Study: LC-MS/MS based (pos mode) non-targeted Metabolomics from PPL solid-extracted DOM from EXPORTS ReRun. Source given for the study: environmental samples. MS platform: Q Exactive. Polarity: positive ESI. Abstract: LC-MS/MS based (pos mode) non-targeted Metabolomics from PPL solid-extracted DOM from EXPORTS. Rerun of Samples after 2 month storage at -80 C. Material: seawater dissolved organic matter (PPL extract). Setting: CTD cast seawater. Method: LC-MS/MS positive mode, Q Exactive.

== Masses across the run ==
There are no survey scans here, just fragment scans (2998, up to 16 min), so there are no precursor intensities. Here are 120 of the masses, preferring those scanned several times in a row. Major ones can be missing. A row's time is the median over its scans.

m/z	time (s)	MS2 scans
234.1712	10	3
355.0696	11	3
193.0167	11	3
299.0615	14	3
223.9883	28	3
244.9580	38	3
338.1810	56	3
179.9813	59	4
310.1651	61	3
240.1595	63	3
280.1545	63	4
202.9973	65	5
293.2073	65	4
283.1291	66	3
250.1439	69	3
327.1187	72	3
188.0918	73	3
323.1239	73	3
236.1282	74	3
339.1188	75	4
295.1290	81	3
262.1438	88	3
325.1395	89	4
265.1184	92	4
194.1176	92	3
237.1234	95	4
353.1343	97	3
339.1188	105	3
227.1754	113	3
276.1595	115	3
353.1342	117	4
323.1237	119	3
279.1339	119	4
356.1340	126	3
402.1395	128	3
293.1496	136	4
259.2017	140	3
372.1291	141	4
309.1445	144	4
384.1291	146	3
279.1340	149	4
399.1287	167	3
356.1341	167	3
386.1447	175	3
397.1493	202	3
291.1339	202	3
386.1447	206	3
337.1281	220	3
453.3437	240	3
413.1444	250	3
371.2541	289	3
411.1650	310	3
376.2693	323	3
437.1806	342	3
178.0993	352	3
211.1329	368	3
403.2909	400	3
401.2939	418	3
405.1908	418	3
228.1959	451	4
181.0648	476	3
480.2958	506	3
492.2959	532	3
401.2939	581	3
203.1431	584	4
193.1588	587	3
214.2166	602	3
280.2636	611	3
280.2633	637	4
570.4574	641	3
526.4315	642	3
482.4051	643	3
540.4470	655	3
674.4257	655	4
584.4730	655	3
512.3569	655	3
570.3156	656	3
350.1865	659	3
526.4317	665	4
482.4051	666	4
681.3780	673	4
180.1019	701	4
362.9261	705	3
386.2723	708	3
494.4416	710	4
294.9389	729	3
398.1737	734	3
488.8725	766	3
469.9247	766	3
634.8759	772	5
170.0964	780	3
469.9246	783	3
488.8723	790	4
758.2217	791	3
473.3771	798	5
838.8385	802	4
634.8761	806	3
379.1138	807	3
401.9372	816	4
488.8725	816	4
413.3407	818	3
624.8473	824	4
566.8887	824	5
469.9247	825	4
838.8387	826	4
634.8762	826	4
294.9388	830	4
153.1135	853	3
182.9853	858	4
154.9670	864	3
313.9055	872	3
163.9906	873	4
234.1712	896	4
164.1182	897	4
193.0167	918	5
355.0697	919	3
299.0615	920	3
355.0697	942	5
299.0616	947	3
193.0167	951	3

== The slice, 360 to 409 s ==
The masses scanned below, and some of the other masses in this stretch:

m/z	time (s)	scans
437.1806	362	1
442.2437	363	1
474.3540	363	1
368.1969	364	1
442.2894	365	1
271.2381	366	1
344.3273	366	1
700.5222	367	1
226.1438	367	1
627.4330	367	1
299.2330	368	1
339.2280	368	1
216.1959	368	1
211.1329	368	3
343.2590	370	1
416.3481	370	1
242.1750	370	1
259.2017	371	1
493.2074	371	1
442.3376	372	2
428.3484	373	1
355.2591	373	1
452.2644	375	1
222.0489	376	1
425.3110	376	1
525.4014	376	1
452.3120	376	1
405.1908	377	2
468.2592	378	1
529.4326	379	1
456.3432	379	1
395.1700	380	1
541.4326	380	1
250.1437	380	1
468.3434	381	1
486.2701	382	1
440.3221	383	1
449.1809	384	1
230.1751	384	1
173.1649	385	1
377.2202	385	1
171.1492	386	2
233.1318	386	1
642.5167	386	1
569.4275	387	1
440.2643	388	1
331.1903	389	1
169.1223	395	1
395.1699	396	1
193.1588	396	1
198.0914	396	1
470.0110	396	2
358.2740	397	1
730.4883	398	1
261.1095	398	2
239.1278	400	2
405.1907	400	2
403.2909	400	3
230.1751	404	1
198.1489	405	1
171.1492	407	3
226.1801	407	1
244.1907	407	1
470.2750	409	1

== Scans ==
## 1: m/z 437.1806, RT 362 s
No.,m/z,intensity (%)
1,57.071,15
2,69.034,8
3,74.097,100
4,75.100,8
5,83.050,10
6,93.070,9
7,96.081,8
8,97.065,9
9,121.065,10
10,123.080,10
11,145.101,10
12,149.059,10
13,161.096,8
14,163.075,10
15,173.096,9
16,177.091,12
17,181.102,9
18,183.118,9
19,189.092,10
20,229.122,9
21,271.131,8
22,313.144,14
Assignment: Tentative composition C22H29O9+. Much of the strong signal is not assigned to this ion.

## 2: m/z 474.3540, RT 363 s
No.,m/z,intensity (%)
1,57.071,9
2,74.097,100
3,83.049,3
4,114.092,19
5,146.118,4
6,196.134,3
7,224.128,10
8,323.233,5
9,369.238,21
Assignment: Fragments with one fitting formula: 114.092 C6H12NO+, 74.097 C4H12N+. Ranked ion formulas (unconfirmed): C24H48N3O6+, score 0.45.

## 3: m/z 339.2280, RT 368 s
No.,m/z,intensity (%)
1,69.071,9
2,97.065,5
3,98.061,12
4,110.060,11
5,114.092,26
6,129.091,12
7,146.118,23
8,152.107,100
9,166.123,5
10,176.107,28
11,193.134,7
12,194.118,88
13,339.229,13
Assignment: The ion is C18H31N2O4+. Likely class: Fatty Acyls.
Annotated peaks: 339.229 = C18H31N2O4+ precursor; 194.118 = C11H16NO2+; 193.134 = C11H17N2O+; 176.107 = C11H14NO+; 166.123 = C10H16NO+; 152.107 = C9H14NO+; 146.118 = C7H16NO2+; 129.091 = C7H13O2+; 114.092 = C6H12NO+; 110.060 = C6H8NO+; 98.061 = C5H8NO+; 97.065 = C6H9O+; 69.071 = C5H9+

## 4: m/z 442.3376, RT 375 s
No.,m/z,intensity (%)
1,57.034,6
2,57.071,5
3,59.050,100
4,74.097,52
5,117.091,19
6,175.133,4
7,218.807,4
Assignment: The ion is C21H48NO8+. Likely class: Organooxygen compounds.
Annotated peaks: 117.091 = C6H13O2+; 59.050 = C3H7O+; 57.071 = C4H9+; 57.034 = C3H5O+

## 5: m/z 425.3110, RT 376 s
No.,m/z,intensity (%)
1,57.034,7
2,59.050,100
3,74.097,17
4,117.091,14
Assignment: Tentatively CC(O)COCC(C)OCC(C)OCC(C)OCC(C)OCC(C)OCC(C)O or a related isomer (C21H44O8, [M+H]+). Likely class: Organooxygen compounds.
Annotated peaks: 117.091 = C6H13O2+; 59.050 = C3H7O+; 57.034 = C3H5O+

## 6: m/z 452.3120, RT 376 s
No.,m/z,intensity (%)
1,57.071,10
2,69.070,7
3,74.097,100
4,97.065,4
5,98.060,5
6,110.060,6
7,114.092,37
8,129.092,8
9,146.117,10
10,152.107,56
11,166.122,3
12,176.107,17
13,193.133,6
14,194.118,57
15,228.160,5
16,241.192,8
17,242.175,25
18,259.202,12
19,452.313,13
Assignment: Likely formula C24H41N3O5 ([M+H]+, ion C24H42N3O5+).
Annotated peaks: 452.313 = C24H42N3O5+ precursor; 259.202 = C13H27N2O3+; 242.175 = C13H24NO3+; 241.192 = C13H25N2O2+; 228.160 = C12H22NO3+; 194.118 = C11H16NO2+; 176.107 = C11H14NO+; 152.107 = C9H14NO+; 146.117 = C7H16NO2+; 129.092 = C7H13O2+; 114.092 = C6H12NO+; 110.060 = C6H8NO+; 98.060 = C5H8NO+; 74.097 = C4H12N+; 69.070 = C5H9+; 57.071 = C4H9+

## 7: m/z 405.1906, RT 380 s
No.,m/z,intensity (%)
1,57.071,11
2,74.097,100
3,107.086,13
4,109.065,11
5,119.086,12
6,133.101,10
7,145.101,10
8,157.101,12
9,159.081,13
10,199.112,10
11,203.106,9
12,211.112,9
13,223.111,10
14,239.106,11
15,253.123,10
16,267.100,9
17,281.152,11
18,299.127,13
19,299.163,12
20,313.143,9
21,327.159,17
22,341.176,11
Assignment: Tentative composition C22H29O7+.

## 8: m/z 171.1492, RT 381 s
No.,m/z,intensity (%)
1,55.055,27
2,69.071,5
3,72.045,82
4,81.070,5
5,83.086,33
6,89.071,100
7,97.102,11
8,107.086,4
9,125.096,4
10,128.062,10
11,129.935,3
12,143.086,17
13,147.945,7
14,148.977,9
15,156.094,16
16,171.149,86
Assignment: Likely formula C9H18N2O ([M+H]+, ion C9H19N2O+).
Annotated peaks: 171.149 = C9H19N2O+ precursor; 125.096 = C8H13O+ (loss of CH6N2); 97.102 = C7H13+ (loss of C2H6N2O); 89.071 = C3H9N2O+ (loss of C6H10); 83.086 = C6H11+ (loss of C3H8N2O); 81.070 = C6H9+ (loss of C3H10N2O); 72.045 = C3H6NO+ (loss of C6H13N); 69.071 = C5H9+; 55.055 = C4H7+
Structure candidates for C9H18N2O [M+H]+, most likely first: 3-Cyclohexyl-1,1-dimethylurea, CN(C)C(=O)NC1CCCCC1: 0.42; not listed: 0.58

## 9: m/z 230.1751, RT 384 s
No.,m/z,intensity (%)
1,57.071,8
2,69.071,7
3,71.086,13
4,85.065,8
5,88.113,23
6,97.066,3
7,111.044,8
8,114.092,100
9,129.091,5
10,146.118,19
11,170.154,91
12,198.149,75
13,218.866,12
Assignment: Likely formula C12H23NO3 ([M+H]+, ion C12H24NO3+).
Annotated peaks: 198.149 = C11H20NO2+ (loss of CH4O); 170.154 = C10H20NO+ (loss of C2H4O2); 146.118 = C7H16NO2+ (loss of C5H8O); 129.091 = C7H13O2+; 114.092 = C6H12NO+; 111.044 = C6H7O2+; 88.113 = C5H14N+; 85.065 = C5H9O+; 71.086 = C5H11+; 69.071 = C5H9+; 57.071 = C4H9+
Structure candidates for C12H23NO3 [M+H]+, most likely first: 6-(hexanoylamino)hexanoic acid, CCCCCC(=O)NCCCCCC(=O)O: 0.11; methyl 6-(pentanoylamino)hexanoate, CCCCC(=O)NCCCCCC(=O)OC: 0.07; not listed: 0.82

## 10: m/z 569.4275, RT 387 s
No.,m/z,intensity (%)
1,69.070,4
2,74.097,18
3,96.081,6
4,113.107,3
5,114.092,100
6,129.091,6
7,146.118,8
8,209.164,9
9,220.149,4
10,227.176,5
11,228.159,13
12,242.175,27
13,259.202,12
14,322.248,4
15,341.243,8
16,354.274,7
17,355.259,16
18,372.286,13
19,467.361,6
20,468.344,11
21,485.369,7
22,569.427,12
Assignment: Likely formula C30H56N4O6 ([M+H]+, ion C30H57N4O6+). Likely class: Fatty Acyls.
Annotated peaks: 569.427 = C30H57N4O6+ precursor; 468.344 = C25H46N3O5+; 467.361 = C25H47N4O4+; 372.286 = C19H38N3O4+; 259.202 = C13H27N2O3+; 228.159 = C12H22NO3+; 227.176 = C12H23N2O2+; 146.118 = C7H16NO2+; 129.091 = C7H13O2+; 114.092 = C6H12NO+; 96.081 = C6H10N+; 74.097 = C4H12N+; 69.070 = C5H9+
Structure candidates for C30H56N4O6 [M+H]+, most likely first: CCCCC(=O)NCCCCCC(=O)NCCCCCC(=O)NCCCCCC(=O)NCCCCCC(=O)OC (in silico): 0.14; not listed: 0.86

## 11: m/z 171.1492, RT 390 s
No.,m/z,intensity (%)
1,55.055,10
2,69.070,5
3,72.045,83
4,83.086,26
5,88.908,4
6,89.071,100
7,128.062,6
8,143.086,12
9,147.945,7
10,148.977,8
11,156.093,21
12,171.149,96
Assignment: Tentatively 3-Cyclohexyl-1,1-dimethylurea, CN(C)C(=O)NC1CCCCC1 (C9H18N2O, [M+H]+).
Annotated peaks: 171.149 = C9H19N2O+ precursor; 89.071 = C3H9N2O+ (loss of C6H10); 83.086 = C6H11+ (loss of C3H8N2O); 72.045 = C3H6NO+ (loss of C6H13N); 69.070 = C5H9+; 55.055 = C4H7+
Structure candidates for C9H18N2O [M+H]+, most likely first: 3-Cyclohexyl-1,1-dimethylurea, CN(C)C(=O)NC1CCCCC1: 0.55; not listed: 0.45

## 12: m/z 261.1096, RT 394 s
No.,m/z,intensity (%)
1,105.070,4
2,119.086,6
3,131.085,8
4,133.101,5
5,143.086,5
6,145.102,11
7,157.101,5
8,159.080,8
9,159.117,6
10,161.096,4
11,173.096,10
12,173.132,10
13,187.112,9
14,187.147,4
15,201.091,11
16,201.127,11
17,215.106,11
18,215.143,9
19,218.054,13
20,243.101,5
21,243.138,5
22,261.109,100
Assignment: Likely formula C13H18O4 ([M+Na]+, ion C13H18NaO4+).
Annotated peaks: 261.109 = C13H18NaO4+ precursor; 243.101 = C13H16NaO3+ (loss of H2O); 201.091 = C13H13O2+; 187.112 = C13H15O+; 173.096 = C12H13O+; 161.096 = C11H13O+; 159.117 = C12H15+; 159.080 = C11H11O+; 157.101 = C12H13+; 145.102 = C11H13+; 143.086 = C11H11+; 133.101 = C10H13+; 131.085 = C10H11+; 119.086 = C9H11+; 105.070 = C8H9+

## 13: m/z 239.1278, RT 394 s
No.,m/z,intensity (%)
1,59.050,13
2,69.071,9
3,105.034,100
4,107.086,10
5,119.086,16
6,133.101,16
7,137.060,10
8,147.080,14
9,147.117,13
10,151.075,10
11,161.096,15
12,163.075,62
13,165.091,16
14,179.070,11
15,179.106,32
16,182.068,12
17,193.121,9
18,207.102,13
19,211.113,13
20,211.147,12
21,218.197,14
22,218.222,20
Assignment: Elutes with scan 12, and together they fit one molecule, C13H18O4, as [M+Na]+ there and [M+H]+ here. That would make the ion C13H19O4+.
Annotated peaks: 207.102 = C12H15O3+ (loss of CH4O); 179.106 = C11H15O2+ (loss of C2H4O2); 165.091 = C10H13O2+ (loss of C3H6O2); 163.075 = C10H11O2+ (loss of C3H8O2); 161.096 = C11H13O+ (loss of C2H6O3); 151.075 = C9H11O2+ (loss of C4H8O2); 147.117 = C11H15+ (loss of C2H4O4); 147.080 = C10H11O+ (loss of C3H8O3); 137.060 = C8H9O2+; 133.101 = C10H13+; 119.086 = C9H11+; 107.086 = C8H11+; 105.034 = C7H5O+; 69.071 = C5H9+; 59.050 = C3H7O+

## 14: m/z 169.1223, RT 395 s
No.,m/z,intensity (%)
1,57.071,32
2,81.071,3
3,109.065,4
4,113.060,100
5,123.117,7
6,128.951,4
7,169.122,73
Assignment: Likely formula C10H16O2 ([M+H]+, ion C10H17O2+).
Annotated peaks: 169.122 = C10H17O2+ precursor; 123.117 = C9H15+ (loss of CH2O2); 113.060 = C6H9O2+ (loss of C4H8); 57.071 = C4H9+

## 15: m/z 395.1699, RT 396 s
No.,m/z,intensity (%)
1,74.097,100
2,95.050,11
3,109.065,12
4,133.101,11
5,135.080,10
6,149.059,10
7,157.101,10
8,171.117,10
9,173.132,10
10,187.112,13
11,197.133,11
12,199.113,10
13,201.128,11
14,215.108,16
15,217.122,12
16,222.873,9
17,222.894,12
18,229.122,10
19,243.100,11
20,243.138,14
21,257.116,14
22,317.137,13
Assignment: Tentative composition C20H27O8+.

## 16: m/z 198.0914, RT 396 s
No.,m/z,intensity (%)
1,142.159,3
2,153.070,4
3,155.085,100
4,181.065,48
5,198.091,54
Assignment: The ion is C13H12NO+. Likely class: Benzene and substituted derivatives.
Annotated peaks: 198.091 = C13H12NO+ precursor; 181.065 = C13H9O+ (loss of NH3); 155.085 = C12H11+ (loss of HNCO); 153.070 = C12H9+ (loss of CH3NO)

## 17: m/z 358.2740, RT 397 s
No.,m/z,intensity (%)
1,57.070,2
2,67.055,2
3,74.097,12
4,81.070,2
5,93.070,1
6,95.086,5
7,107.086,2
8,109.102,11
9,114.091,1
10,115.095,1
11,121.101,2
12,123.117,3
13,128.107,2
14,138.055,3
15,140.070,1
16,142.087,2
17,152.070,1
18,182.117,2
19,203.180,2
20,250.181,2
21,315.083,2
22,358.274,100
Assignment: The ion is C23H36NO2+.
Annotated peaks: 358.274 = C23H36NO2+ precursor; 250.181 = C15H24NO2+; 203.180 = C15H23+; 182.117 = C10H16NO2+; 152.070 = C8H10NO2+; 142.087 = C7H12NO2+; 140.070 = C7H10NO2+; 138.055 = C7H8NO2+; 128.107 = C7H14NO+; 123.117 = C9H15+; 121.101 = C9H13+; 114.091 = C6H12NO+; 109.102 = C8H13+; 107.086 = C8H11+; 95.086 = C7H11+; 93.070 = C7H9+; 81.070 = C6H9+; 74.097 = C4H12N+; 67.055 = C5H7+; 57.070 = C4H9+

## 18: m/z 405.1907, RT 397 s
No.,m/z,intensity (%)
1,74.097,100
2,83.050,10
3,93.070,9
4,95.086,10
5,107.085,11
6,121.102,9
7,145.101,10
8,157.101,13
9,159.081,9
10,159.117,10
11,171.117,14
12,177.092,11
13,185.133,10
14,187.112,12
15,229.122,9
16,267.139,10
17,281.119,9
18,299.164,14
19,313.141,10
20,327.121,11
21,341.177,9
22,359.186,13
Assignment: Tentative composition C22H29O7+.
Annotated peaks: 359.186 = C21H27O5+ (loss of CH2O2); 299.164 = C19H23O3+; 267.139 = C18H19O2+; 187.112 = C13H15O+; 185.133 = C14H17+; 177.092 = C11H13O2+; 171.117 = C13H15+; 159.117 = C12H15+; 159.081 = C11H11O+; 157.101 = C12H13+; 145.101 = C11H13+; 121.102 = C9H13+; 107.085 = C8H11+; 95.086 = C7H11+; 93.070 = C7H9+; 83.050 = C5H7O+

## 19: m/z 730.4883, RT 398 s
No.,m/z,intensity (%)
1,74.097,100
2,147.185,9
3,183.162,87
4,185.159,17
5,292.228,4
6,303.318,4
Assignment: Fragments with one fitting formula: 74.097 C4H12N+. Ranked ion formulas (unconfirmed): C42H68NO9+, score 0.40.

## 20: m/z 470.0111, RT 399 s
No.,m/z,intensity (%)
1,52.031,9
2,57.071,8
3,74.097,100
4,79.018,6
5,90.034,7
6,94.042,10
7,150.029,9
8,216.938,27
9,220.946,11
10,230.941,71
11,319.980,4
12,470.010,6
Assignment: Fragments with one fitting formula: 90.034 C6H4N+, 79.018 C5H3O+, 74.097 C4H12N+, 57.071 C4H9+.

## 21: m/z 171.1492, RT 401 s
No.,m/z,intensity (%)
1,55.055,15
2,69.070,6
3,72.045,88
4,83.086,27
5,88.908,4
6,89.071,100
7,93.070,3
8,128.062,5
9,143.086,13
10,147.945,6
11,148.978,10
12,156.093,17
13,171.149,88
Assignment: Tentatively 3-Cyclohexyl-1,1-dimethylurea, CN(C)C(=O)NC1CCCCC1 (C9H18N2O, [M+H]+).
Annotated peaks: 171.149 = C9H19N2O+ precursor; 89.071 = C3H9N2O+ (loss of C6H10); 83.086 = C6H11+ (loss of C3H8N2O); 72.045 = C3H6NO+ (loss of C6H13N); 69.070 = C5H9+; 55.055 = C4H7+
Structure candidates for C9H18N2O [M+H]+, most likely first: 3-Cyclohexyl-1,1-dimethylurea, CN(C)C(=O)NC1CCCCC1: 0.54; not listed: 0.46

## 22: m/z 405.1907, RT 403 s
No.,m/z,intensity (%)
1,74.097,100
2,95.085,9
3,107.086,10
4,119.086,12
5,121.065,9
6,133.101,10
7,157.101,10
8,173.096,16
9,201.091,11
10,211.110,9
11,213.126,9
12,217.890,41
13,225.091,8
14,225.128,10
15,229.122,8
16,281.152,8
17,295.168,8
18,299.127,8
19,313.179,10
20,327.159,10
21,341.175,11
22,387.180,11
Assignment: Likely formula C22H28O7 ([M+H]+, ion C22H29O7+). Much of the strong signal is not assigned to this ion.

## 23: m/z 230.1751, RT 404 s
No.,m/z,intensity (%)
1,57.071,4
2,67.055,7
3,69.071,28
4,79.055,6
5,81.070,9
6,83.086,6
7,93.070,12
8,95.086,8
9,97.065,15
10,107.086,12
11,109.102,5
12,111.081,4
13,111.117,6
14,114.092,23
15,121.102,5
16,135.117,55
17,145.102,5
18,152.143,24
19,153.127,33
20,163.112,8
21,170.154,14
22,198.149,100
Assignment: Likely formula C12H23NO3 ([M+H]+, ion C12H24NO3+).
Annotated peaks: 198.149 = C11H20NO2+ (loss of CH4O); 170.154 = C10H20NO+ (loss of C2H4O2); 163.112 = C11H15O+; 153.127 = C10H17O+ (loss of C2H7NO2); 152.143 = C10H18N+ (loss of C2H6O3); 145.102 = C11H13+; 135.117 = C10H15+; 121.102 = C9H13+; 114.092 = C6H12NO+; 111.117 = C8H15+; 111.081 = C7H11O+; 109.102 = C8H13+; 107.086 = C8H11+; 97.065 = C6H9O+; 95.086 = C7H11+; 93.070 = C7H9+; 83.086 = C6H11+; 81.070 = C6H9+; 79.055 = C6H7+; 69.071 = C5H9+; 67.055 = C5H7+; 57.071 = C4H9+

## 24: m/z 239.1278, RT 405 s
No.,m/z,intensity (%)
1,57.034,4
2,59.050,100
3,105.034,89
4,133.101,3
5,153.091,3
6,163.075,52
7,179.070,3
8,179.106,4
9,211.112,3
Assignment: Elutes with scan 12, and the two masses fit one molecule, C13H18O4, as [M+Na]+ there and [M+H]+ here. That would make the ion C13H19O4+.
Annotated peaks: 163.075 = C10H11O2+ (loss of C3H8O2); 105.034 = C7H5O+; 59.050 = C3H7O+
Structure candidates for C13H18O4 [M+H]+, most likely first: 2-[2-(2-methoxyethoxy)ethoxy]-1-phenylethanone, COCCOCCOCC(=O)c1ccccc1: 0.14; 1-(2-hydroxypropoxy)propan-2-yl benzoate, CC(O)COCC(C)OC(=O)c1ccccc1: 0.09; not listed: 0.77

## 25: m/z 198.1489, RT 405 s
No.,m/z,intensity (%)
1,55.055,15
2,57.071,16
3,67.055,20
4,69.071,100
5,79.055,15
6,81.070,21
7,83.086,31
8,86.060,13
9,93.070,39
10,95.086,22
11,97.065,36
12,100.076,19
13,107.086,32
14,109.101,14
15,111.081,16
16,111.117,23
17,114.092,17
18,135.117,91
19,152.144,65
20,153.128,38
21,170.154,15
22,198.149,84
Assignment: The ion is C11H20NO2+.
Annotated peaks: 198.149 = C11H20NO2+ precursor; 170.154 = C10H20NO+ (loss of CO); 153.128 = C10H17O+ (loss of CH3NO); 152.144 = C10H18N+ (loss of CH2O2); 135.117 = C10H15+ (loss of CH5NO2); 114.092 = C6H12NO+ (loss of C5H8O); 111.117 = C8H15+ (loss of C3H5NO2); 111.081 = C7H11O+ (loss of C4H9NO); 109.101 = C8H13+ (loss of C3H7NO2); 107.086 = C8H11+ (loss of C3H9NO2); 100.076 = C5H10NO+ (loss of C6H10O); 97.065 = C6H9O+; 95.086 = C7H11+; 93.070 = C7H9+; 86.060 = C4H8NO+; 83.086 = C6H11+; 81.070 = C6H9+; 79.055 = C6H7+; 69.071 = C5H9+; 67.055 = C5H7+; 57.071 = C4H9+; 55.055 = C4H7+

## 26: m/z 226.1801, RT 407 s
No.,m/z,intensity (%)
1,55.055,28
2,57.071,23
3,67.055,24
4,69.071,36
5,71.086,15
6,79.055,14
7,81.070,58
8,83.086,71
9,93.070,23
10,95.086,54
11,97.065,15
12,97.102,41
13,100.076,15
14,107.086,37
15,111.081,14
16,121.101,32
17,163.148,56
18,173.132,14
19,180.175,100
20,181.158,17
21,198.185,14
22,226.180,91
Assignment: The ion is C13H24NO2+.
Annotated peaks: 226.180 = C13H24NO2+ precursor; 198.185 = C12H24NO+ (loss of CO); 181.158 = C12H21O+ (loss of CH3NO); 180.175 = C12H22N+ (loss of CH2O2); 173.132 = C13H17+ (loss of 2 H2O + NH3); 163.148 = C12H19+ (loss of CH5NO2); 121.101 = C9H13+; 111.081 = C7H11O+; 107.086 = C8H11+; 100.076 = C5H10NO+; 97.102 = C7H13+; 97.065 = C6H9O+; 95.086 = C7H11+; 93.070 = C7H9+; 83.086 = C6H11+; 81.070 = C6H9+; 79.055 = C6H7+; 71.086 = C5H11+; 69.071 = C5H9+; 67.055 = C5H7+; 57.071 = C4H9+; 55.055 = C4H7+
Structure candidates, most likely first: 13-amino-13-oxotridecanoic acid, NC(=O)CCCCCCCCCCCC(=O)O as [M+H-H2O]+ (in silico): 0.09; azacyclotetradecane-2,14-dione, O=C1CCCCCCCCCCCC(=O)N1 as [M+H]+: 0.03; 12-(methylamino)-12-oxododecanoic acid, CNC(=O)CCCCCCCCCCC(=O)O as [M+H-H2O]+: 0.03; not listed: 0.85

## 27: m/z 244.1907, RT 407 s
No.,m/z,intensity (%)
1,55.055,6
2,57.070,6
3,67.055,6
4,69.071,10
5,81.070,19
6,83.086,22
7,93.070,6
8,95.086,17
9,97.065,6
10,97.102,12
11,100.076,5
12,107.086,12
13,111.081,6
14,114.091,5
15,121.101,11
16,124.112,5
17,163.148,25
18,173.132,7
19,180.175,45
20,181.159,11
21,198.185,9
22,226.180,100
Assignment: Likely formula C13H25NO3 ([M+H]+, ion C13H26NO3+). Likely class: Fatty Acyls.
Annotated peaks: 226.180 = C13H24NO2+ (loss of H2O); 198.185 = C12H24NO+ (loss of CH2O2); 181.159 = C12H21O+ (loss of CH5NO2); 180.175 = C12H22N+ (loss of CH2O2 + H2O); 173.132 = C13H17+; 163.148 = C12H19+; 124.112 = C8H14N+; 121.101 = C9H13+; 114.091 = C6H12NO+; 111.081 = C7H11O+; 107.086 = C8H11+; 100.076 = C5H10NO+; 97.102 = C7H13+; 97.065 = C6H9O+; 95.086 = C7H11+; 93.070 = C7H9+; 83.086 = C6H11+; 81.070 = C6H9+; 69.071 = C5H9+; 67.055 = C5H7+; 57.070 = C4H9+; 55.055 = C4H7+
Structure candidates for C13H25NO3 [M+H]+, most likely first: 13-amino-13-oxotridecanoic acid, NC(=O)CCCCCCCCCCCC(=O)O (in silico): 0.21; not listed: 0.79

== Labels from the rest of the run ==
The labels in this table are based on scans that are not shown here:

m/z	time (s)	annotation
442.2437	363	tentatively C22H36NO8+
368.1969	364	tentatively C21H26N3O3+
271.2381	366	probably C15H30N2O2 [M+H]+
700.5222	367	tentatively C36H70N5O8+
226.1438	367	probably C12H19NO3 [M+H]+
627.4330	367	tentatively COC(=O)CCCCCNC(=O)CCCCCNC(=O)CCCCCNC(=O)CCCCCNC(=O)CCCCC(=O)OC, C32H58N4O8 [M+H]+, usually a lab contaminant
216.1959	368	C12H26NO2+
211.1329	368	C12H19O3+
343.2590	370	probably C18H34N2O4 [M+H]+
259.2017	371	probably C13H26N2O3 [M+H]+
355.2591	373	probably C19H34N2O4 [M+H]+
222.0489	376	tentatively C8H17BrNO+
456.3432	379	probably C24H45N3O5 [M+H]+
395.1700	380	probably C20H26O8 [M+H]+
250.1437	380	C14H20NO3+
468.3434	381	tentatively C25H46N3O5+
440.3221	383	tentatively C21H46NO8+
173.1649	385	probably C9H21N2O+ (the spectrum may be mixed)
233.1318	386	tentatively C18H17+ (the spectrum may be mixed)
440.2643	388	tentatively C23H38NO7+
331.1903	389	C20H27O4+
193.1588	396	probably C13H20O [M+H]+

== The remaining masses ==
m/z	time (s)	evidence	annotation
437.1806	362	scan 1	tentatively C22H29O9+ (the spectrum may be mixed)
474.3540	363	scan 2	no label
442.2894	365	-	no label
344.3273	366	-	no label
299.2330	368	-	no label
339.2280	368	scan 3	C18H31N2O4+
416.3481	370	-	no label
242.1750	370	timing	probably [M+H-NH3]+ of the molecule that gives 259.2017 (C13H26N2O3)
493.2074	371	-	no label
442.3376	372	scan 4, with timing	probably [M+NH4]+ of the molecule that gives 425.3110 (tentatively CC(O)COCC(C)OCC(C)OCC(C)OCC(C)OCC(C)OCC(C)O or an isomer), usually a lab contaminant
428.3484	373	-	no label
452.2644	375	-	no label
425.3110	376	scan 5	tentatively CC(O)COCC(C)OCC(C)OCC(C)OCC(C)OCC(C)OCC(C)O or an isomer, C21H44O8 [M+H]+, usually a lab contaminant
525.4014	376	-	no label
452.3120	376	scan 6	probably C24H41N3O5 [M+H]+
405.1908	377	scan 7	tentatively C22H29O7+
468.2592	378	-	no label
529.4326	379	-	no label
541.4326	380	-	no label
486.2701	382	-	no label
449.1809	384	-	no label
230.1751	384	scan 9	probably C12H23NO3 [M+H]+
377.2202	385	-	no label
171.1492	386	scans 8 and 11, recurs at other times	tentatively 3-Cyclohexyl-1,1-dimethylurea, C9H18N2O [M+H]+ (perhaps background, or a peak's tail)
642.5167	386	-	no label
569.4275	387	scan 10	probably C30H56N4O6 [M+H]+
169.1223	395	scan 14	probably C10H16O2 [M+H]+
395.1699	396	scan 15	tentatively C20H27O8+
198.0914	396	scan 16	C13H12NO+
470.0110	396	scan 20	no label
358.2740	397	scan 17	C23H36NO2+
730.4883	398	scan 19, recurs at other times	no label (perhaps background, or a peak's tail)
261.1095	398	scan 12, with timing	probably [M+Na]+ of the molecule that gives 239.1278 (C13H18O4)
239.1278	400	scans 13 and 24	probably C13H18O4 [M+H]+
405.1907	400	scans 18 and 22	probably C22H28O7 [M+H]+ (the spectrum may be mixed)
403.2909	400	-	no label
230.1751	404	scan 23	probably C12H23NO3 [M+H]+
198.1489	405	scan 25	C11H20NO2+
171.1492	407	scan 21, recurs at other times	tentatively 3-Cyclohexyl-1,1-dimethylurea, C9H18N2O [M+H]+ (perhaps background, or a peak's tail)
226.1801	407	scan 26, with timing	probably [M+H-H2O]+ of the molecule that gives 244.1907 (C13H25NO3)
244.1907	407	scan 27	probably C13H25NO3 [M+H]+
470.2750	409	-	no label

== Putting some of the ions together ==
- At 371 s, 2 masses probably come from one molecule, C13H26N2O3: 259.2017 [M+H]+ and 242.1750 [M+H-NH3]+.
- At 376 s, 2 masses probably come from one molecule, tentatively CC(O)COCC(C)OCC(C)OCC(C)OCC(C)OCC(C)OCC(C)O or an isomer (C21H44O8), usually a lab contaminant: 425.3110 [M+H]+ and 442.3376 [M+NH4]+.
- At 400 s, 2 masses probably come from one molecule, C13H18O4: 239.1278 [M+H]+ and 261.1095 [M+Na]+.
- At 407 s, 2 masses probably come from one molecule, C13H25NO3: 244.1907 [M+H]+ and 226.1801 [M+H-H2O]+.